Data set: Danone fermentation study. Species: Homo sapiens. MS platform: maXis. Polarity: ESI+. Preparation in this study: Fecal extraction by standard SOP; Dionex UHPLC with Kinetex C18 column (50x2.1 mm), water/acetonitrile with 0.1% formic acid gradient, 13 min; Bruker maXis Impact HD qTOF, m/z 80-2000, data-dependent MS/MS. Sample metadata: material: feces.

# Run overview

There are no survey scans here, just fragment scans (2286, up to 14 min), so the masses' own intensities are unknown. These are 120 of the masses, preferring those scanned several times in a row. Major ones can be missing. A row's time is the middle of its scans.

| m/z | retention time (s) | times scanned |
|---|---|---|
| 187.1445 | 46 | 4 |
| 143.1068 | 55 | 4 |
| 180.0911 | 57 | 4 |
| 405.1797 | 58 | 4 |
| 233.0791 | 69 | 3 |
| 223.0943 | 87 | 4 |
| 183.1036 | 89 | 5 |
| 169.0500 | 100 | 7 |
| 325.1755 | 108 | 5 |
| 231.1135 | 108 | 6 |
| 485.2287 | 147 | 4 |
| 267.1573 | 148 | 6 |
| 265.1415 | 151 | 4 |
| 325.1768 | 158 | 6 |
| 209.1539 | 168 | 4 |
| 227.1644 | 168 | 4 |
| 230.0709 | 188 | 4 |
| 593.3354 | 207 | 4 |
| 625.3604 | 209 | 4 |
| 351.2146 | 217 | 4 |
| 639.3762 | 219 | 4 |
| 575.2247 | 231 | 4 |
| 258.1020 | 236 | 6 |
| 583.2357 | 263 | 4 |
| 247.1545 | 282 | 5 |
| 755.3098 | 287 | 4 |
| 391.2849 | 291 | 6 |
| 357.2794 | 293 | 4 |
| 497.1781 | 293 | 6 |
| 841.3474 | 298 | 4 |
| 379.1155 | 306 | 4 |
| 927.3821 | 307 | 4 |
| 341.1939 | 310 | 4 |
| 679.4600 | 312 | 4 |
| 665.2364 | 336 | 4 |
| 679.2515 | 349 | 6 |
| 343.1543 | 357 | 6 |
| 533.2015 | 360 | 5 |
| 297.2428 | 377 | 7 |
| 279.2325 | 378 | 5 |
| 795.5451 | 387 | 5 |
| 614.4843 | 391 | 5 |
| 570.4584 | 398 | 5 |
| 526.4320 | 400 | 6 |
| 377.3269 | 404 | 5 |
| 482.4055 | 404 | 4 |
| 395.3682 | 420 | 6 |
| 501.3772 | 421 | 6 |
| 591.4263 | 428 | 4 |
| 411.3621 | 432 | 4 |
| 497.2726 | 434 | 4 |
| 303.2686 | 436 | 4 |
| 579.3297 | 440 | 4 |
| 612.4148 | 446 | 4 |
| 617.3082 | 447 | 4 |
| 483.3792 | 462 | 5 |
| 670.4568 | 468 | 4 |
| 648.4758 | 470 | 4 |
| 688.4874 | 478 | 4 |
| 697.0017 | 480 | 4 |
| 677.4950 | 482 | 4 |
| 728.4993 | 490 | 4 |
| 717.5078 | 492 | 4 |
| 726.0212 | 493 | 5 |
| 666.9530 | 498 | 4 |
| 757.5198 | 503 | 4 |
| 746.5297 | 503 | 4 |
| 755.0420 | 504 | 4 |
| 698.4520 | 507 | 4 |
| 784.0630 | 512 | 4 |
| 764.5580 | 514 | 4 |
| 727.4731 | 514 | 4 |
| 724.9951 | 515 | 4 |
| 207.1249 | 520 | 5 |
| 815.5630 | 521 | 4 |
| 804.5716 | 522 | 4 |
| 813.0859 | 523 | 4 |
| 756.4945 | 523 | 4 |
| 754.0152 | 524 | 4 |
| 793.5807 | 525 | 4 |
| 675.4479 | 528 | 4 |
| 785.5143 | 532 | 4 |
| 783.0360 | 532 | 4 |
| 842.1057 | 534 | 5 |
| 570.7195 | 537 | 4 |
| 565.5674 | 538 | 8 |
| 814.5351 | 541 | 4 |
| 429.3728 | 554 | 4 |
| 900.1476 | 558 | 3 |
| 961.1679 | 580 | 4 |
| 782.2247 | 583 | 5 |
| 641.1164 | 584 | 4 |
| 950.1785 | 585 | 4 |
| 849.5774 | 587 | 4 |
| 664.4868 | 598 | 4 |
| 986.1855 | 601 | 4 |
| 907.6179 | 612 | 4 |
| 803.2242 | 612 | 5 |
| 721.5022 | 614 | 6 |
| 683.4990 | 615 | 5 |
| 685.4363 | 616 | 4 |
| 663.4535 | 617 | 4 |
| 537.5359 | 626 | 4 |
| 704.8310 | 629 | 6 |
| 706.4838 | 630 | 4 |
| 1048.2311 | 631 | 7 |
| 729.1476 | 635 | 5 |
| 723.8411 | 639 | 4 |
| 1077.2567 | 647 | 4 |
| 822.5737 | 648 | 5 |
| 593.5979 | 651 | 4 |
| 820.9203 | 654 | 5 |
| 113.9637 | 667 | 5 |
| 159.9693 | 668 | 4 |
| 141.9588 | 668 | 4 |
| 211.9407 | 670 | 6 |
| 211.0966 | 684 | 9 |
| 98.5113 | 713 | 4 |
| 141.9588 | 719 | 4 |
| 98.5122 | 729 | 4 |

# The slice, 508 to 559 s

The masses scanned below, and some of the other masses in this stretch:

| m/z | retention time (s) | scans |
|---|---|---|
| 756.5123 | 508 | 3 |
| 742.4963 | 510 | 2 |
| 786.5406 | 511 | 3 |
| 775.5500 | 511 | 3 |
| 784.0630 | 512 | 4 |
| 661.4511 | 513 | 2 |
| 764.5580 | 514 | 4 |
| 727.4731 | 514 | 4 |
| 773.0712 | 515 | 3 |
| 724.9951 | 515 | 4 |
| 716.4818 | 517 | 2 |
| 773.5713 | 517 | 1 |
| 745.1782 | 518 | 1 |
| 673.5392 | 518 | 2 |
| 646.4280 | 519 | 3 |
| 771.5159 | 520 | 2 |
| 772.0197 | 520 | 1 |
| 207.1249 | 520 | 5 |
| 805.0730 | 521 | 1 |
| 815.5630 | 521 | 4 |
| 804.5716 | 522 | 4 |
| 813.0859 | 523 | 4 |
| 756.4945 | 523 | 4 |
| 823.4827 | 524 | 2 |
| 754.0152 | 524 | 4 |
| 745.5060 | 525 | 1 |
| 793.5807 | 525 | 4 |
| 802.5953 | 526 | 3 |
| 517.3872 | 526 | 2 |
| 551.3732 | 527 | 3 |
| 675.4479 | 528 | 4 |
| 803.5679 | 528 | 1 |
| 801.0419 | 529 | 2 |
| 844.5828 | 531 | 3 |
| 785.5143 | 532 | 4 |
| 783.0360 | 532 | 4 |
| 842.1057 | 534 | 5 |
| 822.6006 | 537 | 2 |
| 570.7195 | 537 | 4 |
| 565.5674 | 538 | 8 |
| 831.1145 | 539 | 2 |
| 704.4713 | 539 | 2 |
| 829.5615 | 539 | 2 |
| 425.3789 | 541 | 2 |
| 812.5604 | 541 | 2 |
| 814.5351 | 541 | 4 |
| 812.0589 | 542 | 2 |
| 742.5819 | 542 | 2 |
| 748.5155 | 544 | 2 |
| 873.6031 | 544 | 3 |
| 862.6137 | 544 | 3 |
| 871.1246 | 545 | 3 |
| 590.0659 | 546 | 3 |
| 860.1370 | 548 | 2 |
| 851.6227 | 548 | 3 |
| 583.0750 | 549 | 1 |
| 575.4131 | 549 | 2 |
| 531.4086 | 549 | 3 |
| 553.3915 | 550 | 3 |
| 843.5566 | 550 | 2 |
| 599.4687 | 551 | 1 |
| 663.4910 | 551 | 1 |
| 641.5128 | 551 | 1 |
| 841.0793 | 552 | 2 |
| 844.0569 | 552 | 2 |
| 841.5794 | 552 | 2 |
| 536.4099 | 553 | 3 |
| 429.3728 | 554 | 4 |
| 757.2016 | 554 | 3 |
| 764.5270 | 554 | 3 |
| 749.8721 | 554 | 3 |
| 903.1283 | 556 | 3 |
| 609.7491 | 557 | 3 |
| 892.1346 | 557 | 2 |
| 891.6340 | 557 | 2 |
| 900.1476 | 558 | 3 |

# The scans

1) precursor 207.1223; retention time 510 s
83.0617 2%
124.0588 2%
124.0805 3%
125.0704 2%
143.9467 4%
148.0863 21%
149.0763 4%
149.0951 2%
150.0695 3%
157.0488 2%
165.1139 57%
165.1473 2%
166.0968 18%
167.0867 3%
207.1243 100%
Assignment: Composition C10H15N4O+; not identified further. Estimated probability 0.92.
Peaks:
- 148.0863 = C8H10N3+ loss of C2H5NO
- 165.1139 = C8H13N4+ loss of C2H2O
- 166.0968 = C8H12N3O+ loss of C2H3N
- 207.1243 = C10H15N4O+ precursor

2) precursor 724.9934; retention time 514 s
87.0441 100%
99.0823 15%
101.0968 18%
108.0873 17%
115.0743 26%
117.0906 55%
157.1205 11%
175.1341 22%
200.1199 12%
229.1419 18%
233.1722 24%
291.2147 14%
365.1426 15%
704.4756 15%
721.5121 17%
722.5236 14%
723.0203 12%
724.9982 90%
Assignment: Low-mass fragments fit 101.0968 C6H13O+, 87.0441 C4H7O2+.

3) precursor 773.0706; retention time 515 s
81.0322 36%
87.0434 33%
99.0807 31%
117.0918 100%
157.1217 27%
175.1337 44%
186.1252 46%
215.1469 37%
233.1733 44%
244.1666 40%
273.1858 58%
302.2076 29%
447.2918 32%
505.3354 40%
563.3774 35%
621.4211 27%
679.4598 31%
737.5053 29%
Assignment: Low-mass fragments fit 117.0918 C6H13O2+, 99.0807 C6H11O+, 87.0434 C4H7O2+.

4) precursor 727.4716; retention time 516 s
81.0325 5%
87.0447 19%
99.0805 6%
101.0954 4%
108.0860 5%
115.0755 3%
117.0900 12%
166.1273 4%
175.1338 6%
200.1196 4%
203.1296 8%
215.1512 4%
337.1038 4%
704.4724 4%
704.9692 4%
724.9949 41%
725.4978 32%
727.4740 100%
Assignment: Low-mass fragments fit 115.0755 C6H11O2+, 87.0447 C4H7O2+.

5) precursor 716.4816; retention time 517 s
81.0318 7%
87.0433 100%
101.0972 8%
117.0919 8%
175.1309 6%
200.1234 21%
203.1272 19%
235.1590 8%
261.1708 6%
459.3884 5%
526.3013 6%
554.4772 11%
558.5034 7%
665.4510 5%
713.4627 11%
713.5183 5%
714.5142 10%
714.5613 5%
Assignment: Low-mass fragments fit 117.0919 C6H13O2+, 87.0433 C4H7O2+.

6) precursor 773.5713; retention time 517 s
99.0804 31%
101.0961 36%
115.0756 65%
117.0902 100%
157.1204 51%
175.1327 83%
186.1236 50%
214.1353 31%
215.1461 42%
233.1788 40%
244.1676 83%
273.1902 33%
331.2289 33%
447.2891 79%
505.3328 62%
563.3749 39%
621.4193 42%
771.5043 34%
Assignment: Low-mass fragments fit 115.0756 C6H11O2+.

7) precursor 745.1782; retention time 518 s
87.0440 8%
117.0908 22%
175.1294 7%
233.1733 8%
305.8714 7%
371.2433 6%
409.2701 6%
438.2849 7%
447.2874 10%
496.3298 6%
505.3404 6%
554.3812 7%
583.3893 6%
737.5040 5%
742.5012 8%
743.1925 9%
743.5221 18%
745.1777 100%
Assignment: Low-mass fragments fit 87.0440 C4H7O2+.

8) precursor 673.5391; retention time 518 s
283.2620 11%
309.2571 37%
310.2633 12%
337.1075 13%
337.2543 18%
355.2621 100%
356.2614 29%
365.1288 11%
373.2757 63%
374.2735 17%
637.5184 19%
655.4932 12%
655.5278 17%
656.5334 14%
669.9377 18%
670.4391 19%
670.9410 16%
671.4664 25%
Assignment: C42H73O6+; most likely C42H72O6 as [M+H]+. No structure assigned. Estimated probability 0.93. Class: Steroids and steroid derivatives.
Peaks:
- 283.2620 = C18H35O2+
- 309.2571 = C23H33+
- 337.2543 = C24H33O+
- 355.2621 = C24H35O2+
- 373.2757 = C24H37O3+
- 637.5184 = C42H69O4+ loss of 2 H2O
- 655.5278 = C42H71O5+ loss of H2O

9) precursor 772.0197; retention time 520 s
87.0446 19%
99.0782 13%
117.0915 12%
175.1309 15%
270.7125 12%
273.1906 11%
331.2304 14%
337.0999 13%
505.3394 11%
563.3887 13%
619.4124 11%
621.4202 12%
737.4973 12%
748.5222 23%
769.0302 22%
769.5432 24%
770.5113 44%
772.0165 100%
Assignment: Low-mass fragments fit 117.0915 C6H13O2+, 87.0446 C4H7O2+.

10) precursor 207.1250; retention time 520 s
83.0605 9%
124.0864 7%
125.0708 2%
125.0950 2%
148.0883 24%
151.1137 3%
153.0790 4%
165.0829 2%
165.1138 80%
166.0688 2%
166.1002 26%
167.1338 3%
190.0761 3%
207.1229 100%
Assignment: Composition C10H15N4O+; not identified further. Estimated probability 1.00.
Peaks:
- 83.0605 = C4H7N2+
- 124.0864 = C6H10N3+ loss of C4H5NO
- 165.1138 = C8H13N4+ loss of C2H2O
- 207.1229 = C10H15N4O+ precursor

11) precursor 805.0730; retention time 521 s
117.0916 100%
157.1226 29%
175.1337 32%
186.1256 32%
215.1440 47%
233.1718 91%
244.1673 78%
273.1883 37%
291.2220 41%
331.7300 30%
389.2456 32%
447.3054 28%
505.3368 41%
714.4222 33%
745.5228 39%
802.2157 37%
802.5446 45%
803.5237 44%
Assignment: Low-mass fragments fit 157.1226 C9H17O2+, 117.0916 C6H13O2+.

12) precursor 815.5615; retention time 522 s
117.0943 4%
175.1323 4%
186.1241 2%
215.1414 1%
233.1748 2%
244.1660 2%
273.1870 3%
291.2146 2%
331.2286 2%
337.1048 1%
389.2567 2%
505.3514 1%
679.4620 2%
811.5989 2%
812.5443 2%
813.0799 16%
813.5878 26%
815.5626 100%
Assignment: Ion formula probably C42H82NNaO10P+. The selected precursor is its M+1 isotope peak.

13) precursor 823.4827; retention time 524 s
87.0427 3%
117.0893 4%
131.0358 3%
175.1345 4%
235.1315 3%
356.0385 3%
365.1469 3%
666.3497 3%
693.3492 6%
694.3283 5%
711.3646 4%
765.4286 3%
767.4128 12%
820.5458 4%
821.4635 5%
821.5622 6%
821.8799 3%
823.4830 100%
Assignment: Ion formula probably C42H72NaO14+. A better scan would help confirm this.

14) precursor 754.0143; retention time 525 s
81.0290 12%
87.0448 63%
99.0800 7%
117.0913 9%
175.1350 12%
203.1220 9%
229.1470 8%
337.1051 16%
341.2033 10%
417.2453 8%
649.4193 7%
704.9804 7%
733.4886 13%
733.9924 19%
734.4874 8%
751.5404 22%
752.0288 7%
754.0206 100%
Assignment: Low-mass fragments fit 117.0913 C6H13O2+, 87.0448 C4H7O2+.

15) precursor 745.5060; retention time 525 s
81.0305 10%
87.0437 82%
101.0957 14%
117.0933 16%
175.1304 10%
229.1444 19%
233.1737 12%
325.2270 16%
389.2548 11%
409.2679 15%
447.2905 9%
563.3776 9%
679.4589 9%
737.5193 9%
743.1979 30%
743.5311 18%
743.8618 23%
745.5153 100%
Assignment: Low-mass fragments fit 87.0437 C4H7O2+.

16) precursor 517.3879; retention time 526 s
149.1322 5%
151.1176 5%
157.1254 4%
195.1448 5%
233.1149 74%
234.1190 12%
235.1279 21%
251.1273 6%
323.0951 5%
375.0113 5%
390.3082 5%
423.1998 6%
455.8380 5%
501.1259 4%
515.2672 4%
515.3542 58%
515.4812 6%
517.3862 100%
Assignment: Ion formula probably C30H54NaO5+. A better scan would help confirm this.

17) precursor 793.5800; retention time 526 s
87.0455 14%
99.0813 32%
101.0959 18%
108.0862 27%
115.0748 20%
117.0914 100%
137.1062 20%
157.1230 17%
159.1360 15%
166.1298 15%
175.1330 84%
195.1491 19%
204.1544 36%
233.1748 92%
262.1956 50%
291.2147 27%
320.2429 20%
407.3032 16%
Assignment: Low-mass fragments fit 157.1230 C9H17O2+, 117.0914 C6H13O2+, 99.0813 C6H11O+.

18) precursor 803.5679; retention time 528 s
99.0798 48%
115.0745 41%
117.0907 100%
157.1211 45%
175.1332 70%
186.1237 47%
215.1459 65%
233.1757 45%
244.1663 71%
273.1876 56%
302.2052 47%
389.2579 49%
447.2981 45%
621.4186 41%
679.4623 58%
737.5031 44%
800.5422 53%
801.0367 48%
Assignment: No confident match or formula.

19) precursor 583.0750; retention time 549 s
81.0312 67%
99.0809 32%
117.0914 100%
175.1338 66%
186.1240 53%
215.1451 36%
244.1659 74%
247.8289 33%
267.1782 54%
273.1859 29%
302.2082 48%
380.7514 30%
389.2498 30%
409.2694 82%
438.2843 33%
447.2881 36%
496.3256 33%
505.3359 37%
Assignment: Low-mass fragments fit 117.0914 C6H13O2+, 99.0809 C6H11O+.

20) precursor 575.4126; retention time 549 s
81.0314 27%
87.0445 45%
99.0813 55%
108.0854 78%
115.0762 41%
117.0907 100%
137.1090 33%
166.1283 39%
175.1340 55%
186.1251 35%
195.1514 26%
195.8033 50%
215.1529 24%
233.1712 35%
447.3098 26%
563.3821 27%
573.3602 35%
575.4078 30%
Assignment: Low-mass fragments fit 115.0762 C6H11O2+, 99.0813 C6H11O+, 87.0445 C4H7O2+.

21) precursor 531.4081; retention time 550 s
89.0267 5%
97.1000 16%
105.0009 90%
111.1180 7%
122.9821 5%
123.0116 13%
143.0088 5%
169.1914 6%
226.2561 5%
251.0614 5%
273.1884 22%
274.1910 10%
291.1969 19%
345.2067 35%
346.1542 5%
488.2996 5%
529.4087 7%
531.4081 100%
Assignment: Likely CCCCCCCCCCCCOC(=O)CCSCCC(=O)OCCCCCCC(O)CCCCC or a close isomer (C30H58O5S, [M+H]+). Estimated probability 0.75. Class: Carboxylic acids and derivatives.
Ranked candidates for C30H58O5S [M+H]+:
- CCCCCCCCCCCCOC(=O)CCSCCC(=O)OCCCCCCC(O)CCCCC 0.14
- Didodecyl 3,3'-sulphinylbispropionate, CCCCCCCCCCCCOC(=O)CC[S+]([O-])CCC(=O)OCCCCCCCCCCCC 0.14
- CCCCCCCCCCCCOC(=O)CCSCC(O)C(=O)OCCCCCCCCCCCC 0.07
- other 0.65
Peaks:
- 105.0009 = C3H5O2S+
- 123.0116 = C3H7O3S+
- 273.1884 = C15H29O2S+
- 291.1969 = C18H27O3+
- 531.4081 = C30H59O5S+ precursor

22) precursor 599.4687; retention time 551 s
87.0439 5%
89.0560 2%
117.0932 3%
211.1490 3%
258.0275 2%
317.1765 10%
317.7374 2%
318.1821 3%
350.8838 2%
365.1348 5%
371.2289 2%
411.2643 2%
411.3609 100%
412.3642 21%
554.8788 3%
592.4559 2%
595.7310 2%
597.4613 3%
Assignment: Ion formula probably C38H63O5+. A better scan would help confirm this. Estimated probability 0.71.
Peaks:
- 87.0439 = C4H7O2+
- 317.1765 = C19H25O4+
- 411.3609 = C29H47O+

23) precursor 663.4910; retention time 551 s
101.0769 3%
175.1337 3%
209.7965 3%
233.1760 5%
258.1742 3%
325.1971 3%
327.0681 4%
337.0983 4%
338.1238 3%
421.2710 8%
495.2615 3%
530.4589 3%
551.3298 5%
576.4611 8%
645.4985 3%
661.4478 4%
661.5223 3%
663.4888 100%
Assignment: Ion formula probably C36H68N2NaO7+. A better scan would help confirm this.

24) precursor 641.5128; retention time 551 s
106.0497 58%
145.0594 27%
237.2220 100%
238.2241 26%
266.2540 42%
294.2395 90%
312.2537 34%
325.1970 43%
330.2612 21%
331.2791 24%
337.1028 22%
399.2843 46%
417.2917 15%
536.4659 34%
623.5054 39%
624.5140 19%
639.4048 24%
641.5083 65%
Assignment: Composition C36H69N2O7+; not identified further. A better scan would help confirm this.

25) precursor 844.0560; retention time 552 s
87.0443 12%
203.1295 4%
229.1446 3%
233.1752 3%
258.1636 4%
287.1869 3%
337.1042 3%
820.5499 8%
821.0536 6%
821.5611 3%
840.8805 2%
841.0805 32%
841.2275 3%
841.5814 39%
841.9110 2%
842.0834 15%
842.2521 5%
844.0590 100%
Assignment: Low-mass fragments fit 87.0443 C4H7O2+.

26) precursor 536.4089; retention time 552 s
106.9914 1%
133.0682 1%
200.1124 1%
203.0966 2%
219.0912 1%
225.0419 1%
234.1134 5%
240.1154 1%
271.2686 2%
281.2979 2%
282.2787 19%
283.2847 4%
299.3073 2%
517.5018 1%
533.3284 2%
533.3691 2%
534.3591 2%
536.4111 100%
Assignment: Ion formula probably C35H54NO3+. A better scan would help confirm this. Estimated probability 0.72.
Peaks:
- 234.1134 = C13H16NO3+
- 282.2787 = C18H36NO+
- 536.4111 = C35H54NO3+ precursor

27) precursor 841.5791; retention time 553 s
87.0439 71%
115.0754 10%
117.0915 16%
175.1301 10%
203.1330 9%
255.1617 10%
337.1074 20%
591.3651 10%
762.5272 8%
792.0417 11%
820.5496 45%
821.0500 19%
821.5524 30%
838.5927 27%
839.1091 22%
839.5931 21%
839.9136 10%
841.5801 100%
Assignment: Low-mass fragments fit 117.0915 C6H13O2+, 115.0754 C6H11O2+, 87.0439 C4H7O2+.

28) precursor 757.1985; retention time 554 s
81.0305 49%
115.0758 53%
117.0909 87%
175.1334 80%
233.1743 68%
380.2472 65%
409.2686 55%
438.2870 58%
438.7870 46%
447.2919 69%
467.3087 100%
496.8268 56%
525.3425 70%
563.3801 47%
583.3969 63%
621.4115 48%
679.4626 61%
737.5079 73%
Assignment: Low-mass fragments fit 115.0758 C6H11O2+.

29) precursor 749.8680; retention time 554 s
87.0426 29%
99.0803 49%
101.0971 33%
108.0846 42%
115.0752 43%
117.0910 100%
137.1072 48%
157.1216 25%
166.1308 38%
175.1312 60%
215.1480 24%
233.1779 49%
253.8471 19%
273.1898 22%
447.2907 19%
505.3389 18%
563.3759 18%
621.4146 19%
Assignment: Low-mass fragments fit 137.1072 C8H13N2+.

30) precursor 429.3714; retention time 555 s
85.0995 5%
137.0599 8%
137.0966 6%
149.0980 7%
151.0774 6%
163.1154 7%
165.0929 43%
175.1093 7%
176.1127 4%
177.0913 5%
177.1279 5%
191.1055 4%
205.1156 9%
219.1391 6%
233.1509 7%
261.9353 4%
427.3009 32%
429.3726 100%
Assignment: Ion formula probably C29H49O2+.

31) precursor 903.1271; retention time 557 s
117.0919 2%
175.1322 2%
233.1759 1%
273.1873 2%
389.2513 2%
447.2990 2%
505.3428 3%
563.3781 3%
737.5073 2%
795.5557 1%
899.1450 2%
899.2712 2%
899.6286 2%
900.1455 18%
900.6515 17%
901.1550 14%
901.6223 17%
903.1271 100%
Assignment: Low-mass fragments fit 117.0919 C6H13O2+.

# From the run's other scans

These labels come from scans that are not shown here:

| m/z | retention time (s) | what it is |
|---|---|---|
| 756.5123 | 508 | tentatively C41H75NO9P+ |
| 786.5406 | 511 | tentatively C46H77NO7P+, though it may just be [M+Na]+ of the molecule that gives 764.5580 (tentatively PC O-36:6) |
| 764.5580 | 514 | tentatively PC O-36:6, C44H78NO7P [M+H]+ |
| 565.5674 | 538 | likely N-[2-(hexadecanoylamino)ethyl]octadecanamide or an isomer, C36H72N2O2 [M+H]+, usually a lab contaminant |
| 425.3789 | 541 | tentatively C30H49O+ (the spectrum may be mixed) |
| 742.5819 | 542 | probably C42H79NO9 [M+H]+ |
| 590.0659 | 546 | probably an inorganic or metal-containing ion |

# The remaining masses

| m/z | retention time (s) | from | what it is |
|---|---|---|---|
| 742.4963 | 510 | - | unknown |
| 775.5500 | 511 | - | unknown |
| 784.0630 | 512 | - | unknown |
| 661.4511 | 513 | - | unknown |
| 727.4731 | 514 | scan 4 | unknown |
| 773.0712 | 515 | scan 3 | unknown |
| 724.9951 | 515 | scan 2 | unknown |
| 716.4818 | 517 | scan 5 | unknown |
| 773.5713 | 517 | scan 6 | unknown |
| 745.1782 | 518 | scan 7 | unknown |
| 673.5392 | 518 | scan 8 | probably C42H72O6 [M+H]+ |
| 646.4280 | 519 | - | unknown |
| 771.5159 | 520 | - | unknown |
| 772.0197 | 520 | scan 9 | unknown |
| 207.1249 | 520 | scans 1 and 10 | C10H15N4O+ |
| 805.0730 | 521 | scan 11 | unknown |
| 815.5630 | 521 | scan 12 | perhaps an isotope peak of C42H82NNaO10P+ |
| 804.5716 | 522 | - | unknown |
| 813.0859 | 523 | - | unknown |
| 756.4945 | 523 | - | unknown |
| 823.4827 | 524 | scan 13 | tentatively C42H72NaO14+ |
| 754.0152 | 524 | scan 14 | unknown |
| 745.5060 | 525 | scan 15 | unknown |
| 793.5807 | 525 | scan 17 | unknown |
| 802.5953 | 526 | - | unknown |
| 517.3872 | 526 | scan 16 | tentatively C30H54NaO5+ |
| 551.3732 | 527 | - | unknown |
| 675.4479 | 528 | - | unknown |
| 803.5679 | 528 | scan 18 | unknown |
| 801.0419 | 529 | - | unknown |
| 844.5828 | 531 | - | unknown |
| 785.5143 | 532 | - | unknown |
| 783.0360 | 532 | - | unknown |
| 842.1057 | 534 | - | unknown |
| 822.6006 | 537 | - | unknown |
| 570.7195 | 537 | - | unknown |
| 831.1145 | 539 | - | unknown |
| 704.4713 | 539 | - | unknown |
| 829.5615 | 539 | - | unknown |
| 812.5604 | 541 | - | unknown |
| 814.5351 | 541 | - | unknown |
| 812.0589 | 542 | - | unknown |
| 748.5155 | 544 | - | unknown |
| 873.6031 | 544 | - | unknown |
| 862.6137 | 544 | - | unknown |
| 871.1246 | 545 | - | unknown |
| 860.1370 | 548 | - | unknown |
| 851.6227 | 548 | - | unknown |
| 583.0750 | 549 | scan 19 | unknown |
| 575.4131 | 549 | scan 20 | unknown |
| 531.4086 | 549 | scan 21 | likely CCCCCCCCCCCCOC(=O)CCSCCC(=O)OCCCCCCC(O)CCCCC or an isomer, C30H58O5S [M+H]+, usually a lab contaminant |
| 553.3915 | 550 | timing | probably [M+Na]+ of the molecule that gives 531.4086 (likely CCCCCCCCCCCCOC(=O)CCSCCC(=O)OCCCCCCC(O)CCCCC or an isomer), usually a lab contaminant |
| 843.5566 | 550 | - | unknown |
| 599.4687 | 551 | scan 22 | tentatively C38H63O5+ |
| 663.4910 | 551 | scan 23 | tentatively C36H68N2NaO7+ |
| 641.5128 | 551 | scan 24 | probably C36H69N2O7+ |
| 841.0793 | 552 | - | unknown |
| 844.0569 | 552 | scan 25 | unknown |
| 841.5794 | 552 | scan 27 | unknown |
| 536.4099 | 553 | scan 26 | tentatively C35H54NO3+ |
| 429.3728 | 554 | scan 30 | tentatively C29H49O2+ |
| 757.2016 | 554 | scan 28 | unknown |
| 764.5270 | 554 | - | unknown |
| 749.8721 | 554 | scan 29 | unknown |
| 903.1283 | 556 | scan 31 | unknown |
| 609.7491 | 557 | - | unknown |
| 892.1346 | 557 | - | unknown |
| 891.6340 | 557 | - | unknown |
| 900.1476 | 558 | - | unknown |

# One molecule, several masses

- At 549 s, 2 masses probably come from one molecule, likely CCCCCCCCCCCCOC(=O)CCSCCC(=O)OCCCCCCC(O)CCCCC or an isomer (C30H58O5S), usually a lab contaminant: 531.4086 [M+H]+ and 553.3915 [M+Na]+.